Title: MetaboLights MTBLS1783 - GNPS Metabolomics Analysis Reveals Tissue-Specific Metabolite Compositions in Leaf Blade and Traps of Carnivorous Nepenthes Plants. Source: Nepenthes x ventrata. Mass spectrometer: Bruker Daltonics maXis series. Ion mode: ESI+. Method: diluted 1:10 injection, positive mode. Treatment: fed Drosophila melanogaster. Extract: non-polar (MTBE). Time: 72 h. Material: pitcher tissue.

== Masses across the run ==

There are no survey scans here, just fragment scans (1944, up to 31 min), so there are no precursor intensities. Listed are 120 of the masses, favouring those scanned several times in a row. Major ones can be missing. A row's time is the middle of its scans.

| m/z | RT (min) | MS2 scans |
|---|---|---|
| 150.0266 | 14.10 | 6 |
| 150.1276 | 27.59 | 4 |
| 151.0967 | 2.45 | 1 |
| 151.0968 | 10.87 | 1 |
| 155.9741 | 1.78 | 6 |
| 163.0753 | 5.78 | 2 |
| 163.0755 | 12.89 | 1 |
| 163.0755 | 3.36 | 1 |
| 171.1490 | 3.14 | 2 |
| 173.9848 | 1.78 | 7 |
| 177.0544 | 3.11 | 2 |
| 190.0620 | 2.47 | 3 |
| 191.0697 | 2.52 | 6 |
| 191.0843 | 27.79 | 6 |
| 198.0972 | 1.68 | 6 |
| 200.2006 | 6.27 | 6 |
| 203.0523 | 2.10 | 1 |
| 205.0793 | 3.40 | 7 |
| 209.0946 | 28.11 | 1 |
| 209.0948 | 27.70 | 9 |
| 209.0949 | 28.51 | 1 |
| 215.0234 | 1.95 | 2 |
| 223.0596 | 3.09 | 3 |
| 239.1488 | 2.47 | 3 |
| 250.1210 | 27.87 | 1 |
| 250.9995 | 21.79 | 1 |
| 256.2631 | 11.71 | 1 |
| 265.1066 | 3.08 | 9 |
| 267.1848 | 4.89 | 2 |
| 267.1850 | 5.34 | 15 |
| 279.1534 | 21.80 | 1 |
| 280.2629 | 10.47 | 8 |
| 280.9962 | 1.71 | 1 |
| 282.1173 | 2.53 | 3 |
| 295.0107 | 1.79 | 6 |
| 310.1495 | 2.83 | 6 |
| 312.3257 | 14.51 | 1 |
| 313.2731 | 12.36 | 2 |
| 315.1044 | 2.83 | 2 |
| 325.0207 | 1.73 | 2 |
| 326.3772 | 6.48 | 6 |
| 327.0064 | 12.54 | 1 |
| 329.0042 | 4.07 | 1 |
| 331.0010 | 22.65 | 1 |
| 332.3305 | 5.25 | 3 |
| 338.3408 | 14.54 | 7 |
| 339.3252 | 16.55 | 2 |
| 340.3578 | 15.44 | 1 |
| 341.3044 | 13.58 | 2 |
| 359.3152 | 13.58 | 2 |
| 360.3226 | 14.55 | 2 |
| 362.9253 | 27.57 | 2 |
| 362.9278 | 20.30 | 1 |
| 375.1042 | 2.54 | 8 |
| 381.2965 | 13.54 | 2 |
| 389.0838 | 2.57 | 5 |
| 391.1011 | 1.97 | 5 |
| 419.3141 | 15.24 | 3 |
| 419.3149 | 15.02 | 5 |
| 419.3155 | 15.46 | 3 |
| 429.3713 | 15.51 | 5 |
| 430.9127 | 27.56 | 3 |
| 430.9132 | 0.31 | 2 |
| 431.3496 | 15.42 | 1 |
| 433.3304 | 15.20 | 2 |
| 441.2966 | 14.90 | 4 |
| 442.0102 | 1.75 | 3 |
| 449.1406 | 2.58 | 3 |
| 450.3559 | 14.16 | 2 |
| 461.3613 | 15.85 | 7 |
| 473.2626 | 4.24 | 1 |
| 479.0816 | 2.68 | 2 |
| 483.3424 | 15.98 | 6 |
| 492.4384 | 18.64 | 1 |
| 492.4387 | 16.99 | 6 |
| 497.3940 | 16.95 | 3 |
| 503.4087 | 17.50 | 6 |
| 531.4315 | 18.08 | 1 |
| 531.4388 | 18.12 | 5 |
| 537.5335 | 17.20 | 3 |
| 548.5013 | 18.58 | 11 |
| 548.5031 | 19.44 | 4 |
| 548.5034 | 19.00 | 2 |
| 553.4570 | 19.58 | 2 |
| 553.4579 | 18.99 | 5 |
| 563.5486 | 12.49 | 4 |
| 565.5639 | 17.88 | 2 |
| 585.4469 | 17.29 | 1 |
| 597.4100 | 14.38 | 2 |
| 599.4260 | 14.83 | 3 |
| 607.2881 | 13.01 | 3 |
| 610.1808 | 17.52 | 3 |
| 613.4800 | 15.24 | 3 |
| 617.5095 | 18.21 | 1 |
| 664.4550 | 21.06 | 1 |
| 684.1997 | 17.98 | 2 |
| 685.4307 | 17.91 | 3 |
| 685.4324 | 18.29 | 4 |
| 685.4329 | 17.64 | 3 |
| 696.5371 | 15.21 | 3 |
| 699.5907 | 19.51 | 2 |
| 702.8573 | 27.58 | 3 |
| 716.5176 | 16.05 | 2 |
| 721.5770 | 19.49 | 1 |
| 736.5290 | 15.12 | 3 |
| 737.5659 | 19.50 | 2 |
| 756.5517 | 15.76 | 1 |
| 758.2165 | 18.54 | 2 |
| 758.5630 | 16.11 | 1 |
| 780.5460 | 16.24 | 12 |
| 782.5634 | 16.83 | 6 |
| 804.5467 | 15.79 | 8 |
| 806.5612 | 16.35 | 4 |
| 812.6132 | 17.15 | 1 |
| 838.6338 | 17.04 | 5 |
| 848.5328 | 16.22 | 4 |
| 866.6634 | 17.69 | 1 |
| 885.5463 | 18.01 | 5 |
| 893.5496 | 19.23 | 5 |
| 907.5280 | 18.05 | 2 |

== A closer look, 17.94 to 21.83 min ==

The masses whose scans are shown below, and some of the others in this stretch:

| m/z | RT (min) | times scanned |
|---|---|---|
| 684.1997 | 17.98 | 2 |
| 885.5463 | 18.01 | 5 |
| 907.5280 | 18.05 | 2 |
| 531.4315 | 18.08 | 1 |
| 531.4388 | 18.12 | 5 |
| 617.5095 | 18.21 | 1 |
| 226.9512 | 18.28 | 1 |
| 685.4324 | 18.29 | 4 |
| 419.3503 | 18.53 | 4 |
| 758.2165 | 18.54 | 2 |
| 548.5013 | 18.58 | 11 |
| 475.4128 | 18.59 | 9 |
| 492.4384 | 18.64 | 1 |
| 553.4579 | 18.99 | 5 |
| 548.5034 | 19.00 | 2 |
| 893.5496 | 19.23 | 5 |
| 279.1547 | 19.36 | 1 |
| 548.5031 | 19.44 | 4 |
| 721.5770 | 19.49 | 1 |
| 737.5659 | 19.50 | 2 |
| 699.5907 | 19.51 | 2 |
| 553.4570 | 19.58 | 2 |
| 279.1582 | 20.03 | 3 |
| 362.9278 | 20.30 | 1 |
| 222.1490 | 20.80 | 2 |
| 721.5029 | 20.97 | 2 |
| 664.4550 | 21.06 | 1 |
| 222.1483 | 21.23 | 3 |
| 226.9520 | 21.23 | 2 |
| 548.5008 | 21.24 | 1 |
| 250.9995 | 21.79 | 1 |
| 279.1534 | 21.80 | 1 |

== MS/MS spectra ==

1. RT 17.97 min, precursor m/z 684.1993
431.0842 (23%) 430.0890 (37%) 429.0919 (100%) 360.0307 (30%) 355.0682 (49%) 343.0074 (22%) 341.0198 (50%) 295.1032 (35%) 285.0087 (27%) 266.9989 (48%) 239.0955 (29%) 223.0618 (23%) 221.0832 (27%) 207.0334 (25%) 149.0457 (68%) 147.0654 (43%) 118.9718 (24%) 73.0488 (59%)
Likely siloxane background ion. This scan alone may not settle the call. (p = 0.93)

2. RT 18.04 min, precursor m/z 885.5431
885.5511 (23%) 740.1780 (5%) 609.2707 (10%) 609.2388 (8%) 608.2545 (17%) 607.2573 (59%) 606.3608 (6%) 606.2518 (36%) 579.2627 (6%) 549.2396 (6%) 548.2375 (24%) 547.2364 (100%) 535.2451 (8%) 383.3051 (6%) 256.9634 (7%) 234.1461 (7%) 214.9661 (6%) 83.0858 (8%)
Ion C55H73N4O6+, likely [M+H]+ of C55H72N4O6; structure open. (p = 0.85) Class: Tetrapyrroles and derivatives.

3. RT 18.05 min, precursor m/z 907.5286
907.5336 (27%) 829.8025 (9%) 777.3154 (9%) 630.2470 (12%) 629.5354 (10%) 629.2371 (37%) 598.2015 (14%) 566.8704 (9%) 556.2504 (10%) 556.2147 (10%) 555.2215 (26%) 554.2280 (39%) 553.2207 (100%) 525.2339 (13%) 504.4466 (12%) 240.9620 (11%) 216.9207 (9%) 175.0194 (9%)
Appears at about the same time as scan 2, and together they fit one molecule, C55H72N4O6, as [M+H]+ there and [M+Na]+ here. That would make the ion C55H72N4NaO6+.

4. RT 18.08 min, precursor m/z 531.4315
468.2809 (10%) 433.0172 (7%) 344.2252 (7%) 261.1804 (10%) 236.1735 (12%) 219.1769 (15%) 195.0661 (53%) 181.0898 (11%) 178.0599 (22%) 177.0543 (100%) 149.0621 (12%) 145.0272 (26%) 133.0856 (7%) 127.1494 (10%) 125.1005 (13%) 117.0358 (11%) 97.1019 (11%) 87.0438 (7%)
Low-mass fragments fit 97.1019 C7H13+, 87.0438 C4H7O2+.

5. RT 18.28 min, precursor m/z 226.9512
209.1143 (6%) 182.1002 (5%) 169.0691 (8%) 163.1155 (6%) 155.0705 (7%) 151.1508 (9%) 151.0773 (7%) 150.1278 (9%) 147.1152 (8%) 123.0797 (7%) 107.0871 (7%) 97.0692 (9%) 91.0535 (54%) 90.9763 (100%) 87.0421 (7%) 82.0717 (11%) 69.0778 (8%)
Not annotated.

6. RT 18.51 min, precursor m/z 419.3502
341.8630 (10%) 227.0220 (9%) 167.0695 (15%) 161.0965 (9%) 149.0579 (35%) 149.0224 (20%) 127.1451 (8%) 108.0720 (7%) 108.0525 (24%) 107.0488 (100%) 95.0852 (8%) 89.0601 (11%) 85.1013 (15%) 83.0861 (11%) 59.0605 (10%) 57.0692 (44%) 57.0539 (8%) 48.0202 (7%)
[M+H]+ of C27H46O3; a weak lead is decyl 3-(3,5-ditert-butyl-4-hydroxyphenyl)propanoate, CCCCCCCCCCOC(=O)CCc1cc(C(C)(C)C)c(O)c(C(C)(C)C)c1 or something close to it. (p = 0.52). Class: Fatty Acyls.
Structure candidates for C27H46O3 [M+H]+, most likely first:
- decyl 3-(3,5-ditert-butyl-4-hydroxyphenyl)propanoate, CCCCCCCCCCOC(=O)CCc1cc(C(C)(C)C)c(O)c(C(C)(C)C)c1 0.29
- CC(C)CCCCCCCOC(=O)CCc1cc(C(C)(C)C)c(O)c(C(C)(C)C)c1 0.11
- CCC(C)CCCCCCOC(=O)CCc1cc(C(C)(C)C)c(O)c(C(C)(C)C)c1 0.07
- octadecyl 3-(4-hydroxyphenyl)propanoate, CCCCCCCCCCCCCCCCCCOC(=O)CCc1ccc(O)cc1 0.07
- decyl 3-(2,6-ditert-butyl-4-hydroxyphenyl)propanoate, CCCCCCCCCCOC(=O)CCc1c(C(C)(C)C)cc(O)cc1C(C)(C)C 0.06
- something else 0.40

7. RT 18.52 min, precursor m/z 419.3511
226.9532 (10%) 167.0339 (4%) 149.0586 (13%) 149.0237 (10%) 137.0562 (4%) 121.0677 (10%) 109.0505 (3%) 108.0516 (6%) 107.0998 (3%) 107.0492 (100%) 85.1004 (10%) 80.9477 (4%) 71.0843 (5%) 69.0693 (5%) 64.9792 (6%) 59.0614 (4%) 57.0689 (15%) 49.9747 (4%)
Ion C27H47O3+, likely [M+H]+ of C27H46O3; structure open. (p = 0.94). Class: Fatty Acyls.
Structure candidates for C27H46O3 [M+H]+, most likely first:
- octadecyl 3-(4-hydroxyphenyl)propanoate, CCCCCCCCCCCCCCCCCCOC(=O)CCc1ccc(O)cc1 0.29
- something else 0.71

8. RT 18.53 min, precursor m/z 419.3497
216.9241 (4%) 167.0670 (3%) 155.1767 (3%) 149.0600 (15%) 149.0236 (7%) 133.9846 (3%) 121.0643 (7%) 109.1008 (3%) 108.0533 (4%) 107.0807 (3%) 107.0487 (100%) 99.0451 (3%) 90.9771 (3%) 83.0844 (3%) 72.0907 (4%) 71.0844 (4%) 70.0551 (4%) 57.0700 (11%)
[M+H]+ of C27H46O3; a weak lead is octadecyl 3-(4-hydroxyphenyl)propanoate, CCCCCCCCCCCCCCCCCCOC(=O)CCc1ccc(O)cc1 or something close to it. (p = 0.60)

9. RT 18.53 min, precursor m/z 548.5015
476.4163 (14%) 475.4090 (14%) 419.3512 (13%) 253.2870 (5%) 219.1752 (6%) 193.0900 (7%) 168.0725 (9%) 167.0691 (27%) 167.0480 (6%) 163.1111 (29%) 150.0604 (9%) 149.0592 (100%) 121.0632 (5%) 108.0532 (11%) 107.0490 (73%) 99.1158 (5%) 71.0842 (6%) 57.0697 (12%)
[M+NH4]+ of C35H62O3; a weak lead is Irganox 1076, CCCCCCCCCCCCCCCCCCOC(=O)CCc1cc(C(C)(C)C)c(O)c(C(C)(C)C)c1 or something close to it. (p = 0.70) Class: Fatty Acyls.

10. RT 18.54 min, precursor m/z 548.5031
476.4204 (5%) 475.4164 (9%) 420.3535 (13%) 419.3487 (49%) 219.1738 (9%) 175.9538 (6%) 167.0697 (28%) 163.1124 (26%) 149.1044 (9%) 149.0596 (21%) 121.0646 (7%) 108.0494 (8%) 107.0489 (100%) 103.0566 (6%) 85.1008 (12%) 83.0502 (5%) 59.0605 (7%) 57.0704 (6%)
[M+NH4]+ of C35H62O3; a weak lead is Irganox 1076, CCCCCCCCCCCCCCCCCCOC(=O)CCc1cc(C(C)(C)C)c(O)c(C(C)(C)C)c1 or something close to it. (p = 0.68) Class: Fatty Acyls.

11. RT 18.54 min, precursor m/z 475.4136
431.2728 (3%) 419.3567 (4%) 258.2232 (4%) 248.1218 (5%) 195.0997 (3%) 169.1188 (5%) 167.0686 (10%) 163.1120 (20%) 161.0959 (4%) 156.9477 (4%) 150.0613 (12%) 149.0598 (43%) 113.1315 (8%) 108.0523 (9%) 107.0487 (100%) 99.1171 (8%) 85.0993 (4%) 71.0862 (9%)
[M+H]+ of C31H54O3; a weak lead is octadecyl 3-(3-tert-butyl-4-hydroxyphenyl)propanoate, CCCCCCCCCCCCCCCCCCOC(=O)CCc1ccc(O)c(C(C)(C)C)c1 or something close to it. (p = 0.52). Class: Fatty Acyls.
Structure candidates for C31H54O3 [M+H]+, most likely first:
- octadecyl 3-(3-tert-butyl-4-hydroxyphenyl)propanoate, CCCCCCCCCCCCCCCCCCOC(=O)CCc1ccc(O)c(C(C)(C)C)c1 0.33
- octadecyl 3-(3-butyl-4-hydroxyphenyl)propanoate, CCCCCCCCCCCCCCCCCCOC(=O)CCc1ccc(O)c(CCCC)c1 0.05
- octadecyl 3-(2-tert-butyl-4-hydroxyphenyl)propanoate, CCCCCCCCCCCCCCCCCCOC(=O)CCc1ccc(O)cc1C(C)(C)C 0.03
- something else 0.59

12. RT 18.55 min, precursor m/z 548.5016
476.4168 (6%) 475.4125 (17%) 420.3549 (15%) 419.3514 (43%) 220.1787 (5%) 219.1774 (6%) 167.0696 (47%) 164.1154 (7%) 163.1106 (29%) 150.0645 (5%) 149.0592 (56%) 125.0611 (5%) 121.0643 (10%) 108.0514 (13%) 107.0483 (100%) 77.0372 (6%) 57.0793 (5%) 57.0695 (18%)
[M+NH4]+ of C35H62O3; a weak lead is Irganox 1076, CCCCCCCCCCCCCCCCCCOC(=O)CCc1cc(C(C)(C)C)c(O)c(C(C)(C)C)c1 or something close to it. (p = 0.70) Class: Fatty Acyls.

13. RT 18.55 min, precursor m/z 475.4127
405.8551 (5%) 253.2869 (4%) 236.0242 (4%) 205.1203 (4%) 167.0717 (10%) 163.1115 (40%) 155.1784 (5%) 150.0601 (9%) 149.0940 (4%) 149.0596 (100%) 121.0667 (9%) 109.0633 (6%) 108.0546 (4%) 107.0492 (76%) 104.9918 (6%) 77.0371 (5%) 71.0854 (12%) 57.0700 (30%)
[M+H]+ of C31H54O3; a weak lead is octadecyl 3-(3-tert-butyl-4-hydroxyphenyl)propanoate, CCCCCCCCCCCCCCCCCCOC(=O)CCc1ccc(O)c(C(C)(C)C)c1 or something close to it. (p = 0.51) Class: Fatty Acyls.

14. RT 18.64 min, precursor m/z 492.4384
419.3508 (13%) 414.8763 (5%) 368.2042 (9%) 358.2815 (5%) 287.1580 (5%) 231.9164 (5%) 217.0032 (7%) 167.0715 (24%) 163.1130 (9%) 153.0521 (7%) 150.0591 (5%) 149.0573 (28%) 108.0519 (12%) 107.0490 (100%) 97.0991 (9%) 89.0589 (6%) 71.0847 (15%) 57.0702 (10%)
Ion formula C31H58NO3+; adduct and structure open. Another ion of the same compound would help confirm this. (p = 0.97)

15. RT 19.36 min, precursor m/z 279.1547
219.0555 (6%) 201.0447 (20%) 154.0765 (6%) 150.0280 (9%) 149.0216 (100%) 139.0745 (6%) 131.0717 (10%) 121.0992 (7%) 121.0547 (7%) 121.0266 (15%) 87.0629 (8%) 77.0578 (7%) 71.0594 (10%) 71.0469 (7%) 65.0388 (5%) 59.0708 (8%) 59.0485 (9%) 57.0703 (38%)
Low-mass fragments fit 71.0594 C3H7N2+, 65.0388 C5H5+, 59.0485 C3H7O+, 57.0703 C4H9+.

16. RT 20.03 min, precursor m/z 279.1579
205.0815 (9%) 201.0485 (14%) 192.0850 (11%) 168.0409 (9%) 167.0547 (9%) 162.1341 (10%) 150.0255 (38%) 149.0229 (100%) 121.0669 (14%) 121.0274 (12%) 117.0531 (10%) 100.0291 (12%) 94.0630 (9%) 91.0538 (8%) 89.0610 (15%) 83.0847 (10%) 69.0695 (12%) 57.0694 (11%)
Ion C16H23O4+, likely [M+H]+ of C16H22O4; structure open. (p = 0.90). Class: Benzene and substituted derivatives.
Structure candidates for C16H22O4 [M+H]+, most likely first:
- Dibutyl phthalate, CCCCOC(=O)c1ccccc1C(=O)OCCCC 0.10
- Octyl hydrogen phthalate, CCCCCCCCOC(=O)c1ccccc1C(=O)O 0.05
- Butyl isobutyl phthalate, CCCCOC(=O)c1ccccc1C(=O)OCC(C)C 0.04
- Diisobutyl phthalate, CC(C)COC(=O)c1ccccc1C(=O)OCC(C)C 0.04
- something else 0.77

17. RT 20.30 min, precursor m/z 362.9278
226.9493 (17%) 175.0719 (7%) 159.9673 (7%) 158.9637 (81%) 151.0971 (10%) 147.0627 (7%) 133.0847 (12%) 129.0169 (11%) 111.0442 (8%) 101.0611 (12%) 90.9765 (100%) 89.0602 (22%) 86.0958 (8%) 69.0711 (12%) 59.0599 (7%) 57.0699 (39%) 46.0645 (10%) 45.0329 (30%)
Low-mass fragments fit 89.0602 C4H9O2+, 86.0958 C5H12N+, 57.0699 C4H9+, 46.0645 C2H8N+, 45.0329 C2H5O+.

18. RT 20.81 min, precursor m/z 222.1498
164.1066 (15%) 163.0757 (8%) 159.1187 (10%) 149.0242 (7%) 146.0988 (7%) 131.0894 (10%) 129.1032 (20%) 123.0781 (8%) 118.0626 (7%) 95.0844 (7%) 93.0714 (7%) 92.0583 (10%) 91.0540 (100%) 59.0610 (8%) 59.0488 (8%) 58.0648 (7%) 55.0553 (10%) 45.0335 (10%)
Ion formula C13H20NO2+; adduct and structure open. This scan alone may not settle the call. (p = 0.95)

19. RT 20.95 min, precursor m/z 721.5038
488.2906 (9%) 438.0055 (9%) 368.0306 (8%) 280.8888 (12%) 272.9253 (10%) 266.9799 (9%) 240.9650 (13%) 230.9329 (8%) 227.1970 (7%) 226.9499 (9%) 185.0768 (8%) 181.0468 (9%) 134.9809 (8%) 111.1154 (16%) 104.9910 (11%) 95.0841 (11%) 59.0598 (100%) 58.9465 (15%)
Low-mass fragments fit 111.1154 C8H15+, 59.0598 C2H7N2+.

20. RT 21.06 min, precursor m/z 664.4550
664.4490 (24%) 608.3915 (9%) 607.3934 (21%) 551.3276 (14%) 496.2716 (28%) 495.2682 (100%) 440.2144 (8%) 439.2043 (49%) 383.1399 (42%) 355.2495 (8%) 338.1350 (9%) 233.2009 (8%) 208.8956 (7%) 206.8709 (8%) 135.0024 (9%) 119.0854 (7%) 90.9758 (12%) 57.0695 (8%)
Ion C42H64O4P+, likely [M+H]+ of C42H63O4P; structure open. What was isolated is the M+1 isotope of that ion. (p = 0.81)

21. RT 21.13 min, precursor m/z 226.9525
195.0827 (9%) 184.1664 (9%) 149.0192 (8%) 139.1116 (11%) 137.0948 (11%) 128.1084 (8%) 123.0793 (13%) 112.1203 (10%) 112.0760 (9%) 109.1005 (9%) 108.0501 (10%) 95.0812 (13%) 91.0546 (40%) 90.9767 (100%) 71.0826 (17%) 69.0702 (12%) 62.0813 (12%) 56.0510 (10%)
Not annotated.

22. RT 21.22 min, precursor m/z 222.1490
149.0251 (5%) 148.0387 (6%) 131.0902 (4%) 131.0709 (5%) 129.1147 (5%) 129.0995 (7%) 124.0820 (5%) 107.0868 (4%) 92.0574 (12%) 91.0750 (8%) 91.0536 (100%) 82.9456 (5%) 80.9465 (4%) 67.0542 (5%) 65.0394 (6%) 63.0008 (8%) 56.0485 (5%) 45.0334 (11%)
Best ion formula, uncertain: C13H20NO2+. (p = 0.89)

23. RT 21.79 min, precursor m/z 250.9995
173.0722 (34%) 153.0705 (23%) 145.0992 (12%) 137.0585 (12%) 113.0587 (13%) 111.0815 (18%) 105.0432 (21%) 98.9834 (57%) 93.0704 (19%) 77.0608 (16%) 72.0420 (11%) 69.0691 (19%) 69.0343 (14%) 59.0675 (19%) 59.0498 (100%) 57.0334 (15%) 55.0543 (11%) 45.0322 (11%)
Low-mass fragments fit 69.0343 C4H5O+, 45.0322 C2H5O+.

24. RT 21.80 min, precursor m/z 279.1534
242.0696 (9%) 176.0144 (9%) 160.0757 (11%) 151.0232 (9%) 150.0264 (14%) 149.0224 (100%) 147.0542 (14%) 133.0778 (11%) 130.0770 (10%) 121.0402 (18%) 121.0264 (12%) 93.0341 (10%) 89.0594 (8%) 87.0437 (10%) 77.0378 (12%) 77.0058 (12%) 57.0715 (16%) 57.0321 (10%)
Low-mass fragments fit 93.0341 C6H5O+, 89.0594 C4H9O2+, 87.0437 C4H7O2+, 57.0321 C3H5O+.

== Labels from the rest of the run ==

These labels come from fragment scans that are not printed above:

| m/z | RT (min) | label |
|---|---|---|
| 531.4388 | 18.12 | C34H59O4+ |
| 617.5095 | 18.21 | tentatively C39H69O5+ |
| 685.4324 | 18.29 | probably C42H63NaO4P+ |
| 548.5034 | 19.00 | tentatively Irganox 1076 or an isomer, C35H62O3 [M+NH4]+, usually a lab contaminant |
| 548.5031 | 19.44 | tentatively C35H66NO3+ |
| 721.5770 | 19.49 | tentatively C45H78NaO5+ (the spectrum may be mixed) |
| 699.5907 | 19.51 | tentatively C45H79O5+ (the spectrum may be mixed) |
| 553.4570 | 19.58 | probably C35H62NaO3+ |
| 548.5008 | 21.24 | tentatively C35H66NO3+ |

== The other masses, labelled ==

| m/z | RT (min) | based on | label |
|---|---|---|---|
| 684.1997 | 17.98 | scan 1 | probably a siloxane background ion |
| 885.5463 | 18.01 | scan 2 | probably C55H72N4O6 [M+H]+ |
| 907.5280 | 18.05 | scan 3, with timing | probably [M+Na]+ of the molecule that gives 885.5463 (C55H72N4O6) |
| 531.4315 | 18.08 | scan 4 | not assigned |
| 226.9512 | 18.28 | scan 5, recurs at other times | not assigned (perhaps background, or a peak's tail) |
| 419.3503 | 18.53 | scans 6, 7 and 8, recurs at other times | tentatively decyl 3-(3,5-ditert-butyl-4-hydroxyphenyl)propanoate or an isomer, C27H46O3 [M+H]+, usually a lab contaminant (perhaps background, or a peak's tail) |
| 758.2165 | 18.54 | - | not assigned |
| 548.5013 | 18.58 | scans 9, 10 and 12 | tentatively Irganox 1076 or an isomer, C35H62O3 [M+NH4]+, usually a lab contaminant |
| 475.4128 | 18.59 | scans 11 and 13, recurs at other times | tentatively octadecyl 3-(3-tert-butyl-4-hydroxyphenyl)propanoate or an isomer, C31H54O3 [M+H]+, usually a lab contaminant (perhaps background, or a peak's tail) |
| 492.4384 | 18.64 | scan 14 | probably C31H58NO3+ |
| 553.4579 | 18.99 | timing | probably [M+Na]+ of the molecule that gives 548.5034 (tentatively Irganox 1076 or an isomer), usually a lab contaminant |
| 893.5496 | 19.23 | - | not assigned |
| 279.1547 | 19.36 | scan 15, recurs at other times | not assigned (perhaps background, or a peak's tail) |
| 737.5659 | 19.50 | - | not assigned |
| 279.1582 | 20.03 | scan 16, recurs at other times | probably C16H22O4 [M+H]+ (perhaps background, or a peak's tail) |
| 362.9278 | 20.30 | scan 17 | not assigned |
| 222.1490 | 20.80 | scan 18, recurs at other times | probably C13H20NO2+ (perhaps background, or a peak's tail) |
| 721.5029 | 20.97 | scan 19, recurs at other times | not assigned (perhaps background, or a peak's tail) |
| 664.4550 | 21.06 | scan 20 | perhaps an isotope peak of C42H64O4P+ |
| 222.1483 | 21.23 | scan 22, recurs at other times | tentatively C13H20NO2+ (perhaps background, or a peak's tail) |
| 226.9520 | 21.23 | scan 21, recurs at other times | not assigned (perhaps background, or a peak's tail) |
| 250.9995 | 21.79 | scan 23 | not assigned |
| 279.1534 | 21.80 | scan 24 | not assigned |

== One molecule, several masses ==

- At 18.01 min, 2 masses probably come from one molecule, C55H72N4O6: 885.5463 [M+H]+ and 907.5280 [M+Na]+.
- At 19.00 min, 2 masses probably come from one molecule, tentatively Irganox 1076 or an isomer (C35H62O3), usually a lab contaminant: 548.5034 [M+NH4]+ and 553.4579 [M+Na]+.